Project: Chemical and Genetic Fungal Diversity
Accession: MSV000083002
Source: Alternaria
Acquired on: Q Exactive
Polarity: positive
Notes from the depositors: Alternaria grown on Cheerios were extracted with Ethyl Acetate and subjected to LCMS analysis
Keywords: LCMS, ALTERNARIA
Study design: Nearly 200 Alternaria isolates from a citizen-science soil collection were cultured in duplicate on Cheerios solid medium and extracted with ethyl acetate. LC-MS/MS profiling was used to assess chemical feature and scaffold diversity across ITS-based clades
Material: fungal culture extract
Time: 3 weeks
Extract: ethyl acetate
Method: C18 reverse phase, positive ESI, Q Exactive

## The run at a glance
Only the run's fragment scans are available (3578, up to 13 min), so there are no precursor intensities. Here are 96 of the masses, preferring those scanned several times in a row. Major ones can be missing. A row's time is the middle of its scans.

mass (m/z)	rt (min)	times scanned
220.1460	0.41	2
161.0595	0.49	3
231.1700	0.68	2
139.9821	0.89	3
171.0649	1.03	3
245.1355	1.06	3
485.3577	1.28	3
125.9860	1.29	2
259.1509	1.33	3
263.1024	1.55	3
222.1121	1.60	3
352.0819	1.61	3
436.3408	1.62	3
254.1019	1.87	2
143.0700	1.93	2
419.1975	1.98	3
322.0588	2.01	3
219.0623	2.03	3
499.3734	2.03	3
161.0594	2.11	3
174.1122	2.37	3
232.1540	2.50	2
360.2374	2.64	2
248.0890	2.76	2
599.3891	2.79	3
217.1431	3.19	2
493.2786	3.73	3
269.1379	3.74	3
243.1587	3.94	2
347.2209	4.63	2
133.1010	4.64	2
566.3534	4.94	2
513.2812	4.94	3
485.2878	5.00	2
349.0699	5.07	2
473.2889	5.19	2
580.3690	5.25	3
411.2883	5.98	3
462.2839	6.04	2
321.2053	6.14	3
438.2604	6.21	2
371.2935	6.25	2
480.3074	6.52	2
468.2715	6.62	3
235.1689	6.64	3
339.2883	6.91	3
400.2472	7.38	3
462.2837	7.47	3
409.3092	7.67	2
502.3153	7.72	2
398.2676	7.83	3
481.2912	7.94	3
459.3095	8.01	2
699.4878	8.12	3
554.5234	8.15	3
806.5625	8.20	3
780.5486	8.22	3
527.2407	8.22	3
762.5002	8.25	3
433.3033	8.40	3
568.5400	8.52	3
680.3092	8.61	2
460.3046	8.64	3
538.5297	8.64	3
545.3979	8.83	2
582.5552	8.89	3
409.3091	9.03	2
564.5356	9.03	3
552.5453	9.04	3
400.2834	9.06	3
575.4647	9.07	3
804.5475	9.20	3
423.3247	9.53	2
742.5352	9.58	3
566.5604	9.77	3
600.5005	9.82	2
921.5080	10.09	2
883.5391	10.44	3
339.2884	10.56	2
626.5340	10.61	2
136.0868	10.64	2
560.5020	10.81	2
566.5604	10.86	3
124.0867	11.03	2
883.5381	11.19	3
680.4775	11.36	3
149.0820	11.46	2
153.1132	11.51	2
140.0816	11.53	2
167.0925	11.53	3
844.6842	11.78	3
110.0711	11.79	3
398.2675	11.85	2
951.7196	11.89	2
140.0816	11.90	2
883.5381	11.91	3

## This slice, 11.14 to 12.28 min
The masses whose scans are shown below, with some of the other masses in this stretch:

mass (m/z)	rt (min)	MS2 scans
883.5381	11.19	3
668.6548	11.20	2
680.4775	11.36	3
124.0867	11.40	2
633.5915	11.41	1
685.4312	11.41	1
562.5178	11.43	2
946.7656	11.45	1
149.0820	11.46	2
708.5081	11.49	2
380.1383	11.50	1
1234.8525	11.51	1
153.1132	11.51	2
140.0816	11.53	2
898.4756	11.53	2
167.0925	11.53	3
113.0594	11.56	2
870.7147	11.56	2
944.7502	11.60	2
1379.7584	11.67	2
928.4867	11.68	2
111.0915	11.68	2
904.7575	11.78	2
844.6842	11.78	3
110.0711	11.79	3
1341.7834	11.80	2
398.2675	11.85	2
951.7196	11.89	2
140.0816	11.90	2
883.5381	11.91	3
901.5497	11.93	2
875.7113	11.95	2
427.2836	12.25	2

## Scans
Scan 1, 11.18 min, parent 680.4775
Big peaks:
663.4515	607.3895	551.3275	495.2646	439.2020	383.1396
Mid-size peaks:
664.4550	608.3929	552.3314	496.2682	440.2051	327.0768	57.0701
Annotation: [M+NH4]+ of C42H63O4P, probably Tris(2,4-di-tert-butylphenyl)phosphate, CC(C)(C)c1ccc(OP(=O)(Oc2ccc(C(C)(C)C)cc2C(C)(C)C)Oc2ccc(C(C)(C)C)cc2C(C)(C)C)c(C(C)(C)C)c1. Estimated probability 0.86. Likely class: Organic phosphoric acids and derivatives.
Possible structures for C42H63O4P [M+NH4]+ (probability):
Tris(2,4-di-tert-butylphenyl)phosphate, CC(C)(C)c1ccc(OP(=O)(Oc2ccc(C(C)(C)C)cc2C(C)(C)C)Oc2ccc(C(C)(C)C)cc2C(C)(C)C)c(C(C)(C)C)c1: 0.86
none of these: 0.14
Assigned peaks:
57.0701 C4H9+
327.0768 C18H16O4P+
383.1396 C22H24O4P+
439.2020 C26H32O4P+
495.2646 C30H40O4P+ (loss of C12H27N)
551.3275 C34H48O4P+ (loss of C8H19N)
607.3895 C38H56O4P+ (loss of C4H11N)
663.4515 C42H64O4P+ (loss of NH3)

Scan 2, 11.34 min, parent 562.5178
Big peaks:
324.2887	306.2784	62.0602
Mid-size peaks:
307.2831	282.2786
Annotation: Ion C36H68NO3+, likely [M+H]+ of C36H67NO3; structure open. Estimated probability 0.78. Likely class: Fatty Acyls.
Possible structures for C36H67NO3 [M+H]+ (probability):
CCCCCC=CCC=CCCCCCCCC(=O)NCCOC(=O)CCCCCCCCCCCCCCC (in silico): 0.15
N-hexadecanoyl-N-(2-hydroxyethyl)octadeca-9,12-dienamide, CCCCCC=CCC=CCCCCCCCC(=O)N(CCO)C(=O)CCCCCCCCCCCCCCC: 0.07
2-(hexadecanoylamino)ethyl (9Z,12Z)-octadeca-9,12-dienoate, CCCCCC=CCC=CCCCCCCCC(=O)OCCNC(=O)CCCCCCCCCCCCCCC: 0.06
none of these: 0.72
Assigned peaks:
62.0602 C2H8NO+
282.2786 C18H36NO+
306.2784 C20H36NO+
324.2887 C20H38NO2+

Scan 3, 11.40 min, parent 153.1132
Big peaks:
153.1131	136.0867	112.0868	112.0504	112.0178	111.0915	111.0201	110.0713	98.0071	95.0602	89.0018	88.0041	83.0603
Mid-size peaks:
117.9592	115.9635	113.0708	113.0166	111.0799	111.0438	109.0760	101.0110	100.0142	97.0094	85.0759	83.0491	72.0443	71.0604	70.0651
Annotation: Composition C7H13N4+; not identified further.

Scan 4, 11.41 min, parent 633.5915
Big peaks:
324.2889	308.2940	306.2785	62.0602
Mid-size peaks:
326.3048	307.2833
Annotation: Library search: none. Tentative formulas, best first: C40H77N2O3+, score 0.83. Top candidate: [M+H]+ of C40H76N2O3. Assuming C40H77N2O3+: fragments: 326.3048 C20H40NO2+, 324.2889 C20H38NO2+, 308.2940 C20H38NO+, 306.2785 C20H36NO+, 62.0602 C2H8NO+.

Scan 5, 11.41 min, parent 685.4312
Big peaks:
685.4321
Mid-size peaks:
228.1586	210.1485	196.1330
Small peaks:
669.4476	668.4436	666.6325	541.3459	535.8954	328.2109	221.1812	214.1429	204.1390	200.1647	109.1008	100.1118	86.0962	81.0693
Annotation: This mass peaks at the same time as that of scan 1, and the two masses fit one molecule, C42H63O4P, as [M+NH4]+ there and [M+Na]+ here. From this scan alone: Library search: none. No confident formula. Small ions: 109.1008 C8H13+, 100.1118 C6H14N+, 86.0962 C5H12N+. Often a marker: 86.0962 (leucine or isoleucine immonium); isomers are possible.

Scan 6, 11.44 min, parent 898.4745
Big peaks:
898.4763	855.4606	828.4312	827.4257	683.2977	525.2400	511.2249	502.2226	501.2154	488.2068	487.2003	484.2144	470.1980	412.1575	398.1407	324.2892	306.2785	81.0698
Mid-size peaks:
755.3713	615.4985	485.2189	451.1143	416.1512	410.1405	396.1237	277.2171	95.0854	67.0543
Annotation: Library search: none. No confident formula. Small ions: 95.0854 C7H11+, 81.0698 C6H9+, 67.0543 C5H7+.

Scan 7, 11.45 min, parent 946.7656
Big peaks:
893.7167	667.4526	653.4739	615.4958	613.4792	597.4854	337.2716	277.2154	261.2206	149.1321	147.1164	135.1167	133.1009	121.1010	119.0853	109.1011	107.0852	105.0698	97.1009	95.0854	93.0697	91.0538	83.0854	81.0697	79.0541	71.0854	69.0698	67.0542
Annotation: Best ion formula, uncertain: C57H104NO9+.
Assigned peaks:
67.0542 C5H7+
69.0698 C5H9+
71.0854 C5H11+
79.0541 C6H7+
81.0697 C6H9+
83.0854 C6H11+
91.0538 C7H7+
93.0697 C7H9+
95.0854 C7H11+
97.1009 C7H13+
105.0698 C8H9+
107.0852 C8H11+
109.1011 C8H13+
119.0853 C9H11+
133.1009 C10H13+
135.1167 C10H15+
147.1164 C11H15+
149.1321 C11H17+
261.2206 C18H29O+
277.2154 C18H29O2+
597.4854 C39H65O4+
615.4958 C39H67O5+

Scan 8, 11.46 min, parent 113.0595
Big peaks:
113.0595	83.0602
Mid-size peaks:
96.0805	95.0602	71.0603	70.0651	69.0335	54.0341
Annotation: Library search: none. No confident formula. Small ions: 83.0602 C4H7N2+, 71.0603 C3H7N2+, 69.0335 C4H5O+, 54.0341 C3H4N+.

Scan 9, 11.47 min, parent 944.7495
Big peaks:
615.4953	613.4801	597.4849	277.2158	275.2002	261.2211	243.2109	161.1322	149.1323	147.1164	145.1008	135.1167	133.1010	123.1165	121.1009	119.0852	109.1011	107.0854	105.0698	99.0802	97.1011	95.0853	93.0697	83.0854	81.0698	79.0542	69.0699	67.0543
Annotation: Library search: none. No confident formula. Small ions: 161.1322 C12H17+, 149.1323 C11H17+, 147.1164 C11H15+, 145.1008 C11H13+, 135.1167 C10H15+, 133.1010 C10H13+, 123.1165 C9H15+, 119.0852 C9H11+, 109.1011 C8H13+, 107.0854 C8H11+, 105.0698 C8H9+, 99.0802 C6H11O+, 97.1011 C7H13+, 95.0853 C7H11+, 93.0697 C7H9+, 83.0854 C6H11+, 81.0698 C6H9+, 79.0542 C6H7+, 69.0699 C5H9+, 67.0543 C5H7+.

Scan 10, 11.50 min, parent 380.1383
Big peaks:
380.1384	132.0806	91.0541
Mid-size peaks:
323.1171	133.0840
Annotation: [M+H]+ of C24H17N3O2, probably Benzomalvin B, CN1C(=O)c2ccccc2-n2c(nc3ccccc3c2=O)C1=Cc1ccccc1. Estimated probability 0.73. Likely class: Pyrimidodiazepines.
Possible structures for C24H17N3O2 [M+H]+ (probability):
Benzomalvin B, CN1C(=O)c2ccccc2-n2c(nc3ccccc3c2=O)C1=Cc1ccccc1: 0.73
none of these: 0.27
Assigned peaks:
91.0541 C7H7+ benzyl/tropylium
132.0806 C9H10N+
323.1171 C22H15N2O+ (loss of C2H3NO)
380.1384 C24H18N3O2+ (precursor)

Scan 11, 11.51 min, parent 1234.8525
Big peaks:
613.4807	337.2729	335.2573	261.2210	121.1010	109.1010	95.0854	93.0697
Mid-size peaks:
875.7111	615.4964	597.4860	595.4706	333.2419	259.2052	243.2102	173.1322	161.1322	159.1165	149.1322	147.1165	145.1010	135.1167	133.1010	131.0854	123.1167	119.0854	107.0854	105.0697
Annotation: Best ion formula, uncertain: C64H125NNaO17S+. Another ion of the same compound would help confirm this. Estimated probability 0.76.
Assigned peaks:
93.0697 C7H9+
95.0854 C7H11+
105.0697 C8H9+
107.0854 C8H11+
109.1010 C8H13+
119.0854 C9H11+
123.1167 C9H15+
131.0854 C10H11+
133.1010 C10H13+
135.1167 C10H15+
145.1010 C11H13+
147.1165 C11H15+
149.1322 C11H17+
159.1165 C12H15+
161.1322 C12H17+
173.1322 C13H17+
243.2102 C18H27+
259.2052 C18H27O+
261.2210 C18H29O+
333.2419 C21H33O3+
335.2573 C21H35O3+
337.2729 C21H37O3+
875.7111 C52H100NaO6S+

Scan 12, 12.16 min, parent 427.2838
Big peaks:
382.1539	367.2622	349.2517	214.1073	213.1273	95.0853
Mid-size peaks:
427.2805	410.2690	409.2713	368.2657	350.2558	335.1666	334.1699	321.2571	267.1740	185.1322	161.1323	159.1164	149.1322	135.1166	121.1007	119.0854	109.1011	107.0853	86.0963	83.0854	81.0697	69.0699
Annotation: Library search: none. No confident formula. Mass differences fit C2H4O2 to 367.2622. Small ions: 161.1323 C12H17+, 159.1164 C12H15+, 149.1322 C11H17+, 135.1166 C10H15+, 119.0854 C9H11+, 109.1011 C8H13+, 107.0853 C8H11+, 95.0853 C7H11+, 86.0963 C5H12N+, 83.0854 C6H11+, 81.0697 C6H9+, 69.0699 C5H9+. Often a marker: 86.0963 (leucine or isoleucine immonium); isomers are possible.

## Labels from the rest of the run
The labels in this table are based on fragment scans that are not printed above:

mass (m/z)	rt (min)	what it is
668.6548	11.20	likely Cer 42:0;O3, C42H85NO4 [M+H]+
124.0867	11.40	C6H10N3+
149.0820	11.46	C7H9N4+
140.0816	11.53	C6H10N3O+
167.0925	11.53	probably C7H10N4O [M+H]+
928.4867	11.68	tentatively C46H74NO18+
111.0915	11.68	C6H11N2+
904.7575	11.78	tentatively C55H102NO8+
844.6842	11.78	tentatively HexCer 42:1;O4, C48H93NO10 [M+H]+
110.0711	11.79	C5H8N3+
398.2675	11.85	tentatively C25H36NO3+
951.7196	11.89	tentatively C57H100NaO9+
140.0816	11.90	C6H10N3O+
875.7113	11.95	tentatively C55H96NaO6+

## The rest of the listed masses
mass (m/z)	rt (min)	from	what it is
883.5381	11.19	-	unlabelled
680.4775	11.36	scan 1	likely Tris(2,4-di-tert-butylphenyl)phosphate, C42H63O4P [M+NH4]+, usually a lab contaminant
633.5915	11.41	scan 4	unlabelled
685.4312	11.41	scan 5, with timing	probably [M+Na]+ of the molecule that gives 680.4775 (likely Tris(2,4-di-tert-butylphenyl)phosphate), usually a lab contaminant
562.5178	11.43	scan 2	probably C36H67NO3 [M+H]+
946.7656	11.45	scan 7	tentatively C57H104NO9+
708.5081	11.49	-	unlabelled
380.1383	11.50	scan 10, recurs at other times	likely Benzomalvin B, C24H17N3O2 [M+H]+ (perhaps background, or a peak's tail)
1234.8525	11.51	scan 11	tentatively C64H125NNaO17S+
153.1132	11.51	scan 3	probably C7H13N4+
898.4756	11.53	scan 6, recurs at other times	unlabelled (perhaps background, or a peak's tail)
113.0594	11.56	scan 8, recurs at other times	unlabelled (perhaps background, or a peak's tail)
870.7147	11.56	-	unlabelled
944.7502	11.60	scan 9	unlabelled
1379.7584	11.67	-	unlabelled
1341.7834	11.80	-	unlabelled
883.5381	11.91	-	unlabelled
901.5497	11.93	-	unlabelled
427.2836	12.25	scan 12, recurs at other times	unlabelled (perhaps background, or a peak's tail)

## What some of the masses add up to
- At 11.36 min, 2 masses probably come from one molecule, likely Tris(2,4-di-tert-butylphenyl)phosphate (C42H63O4P), usually a lab contaminant: 680.4775 [M+NH4]+ and 685.4312 [M+Na]+.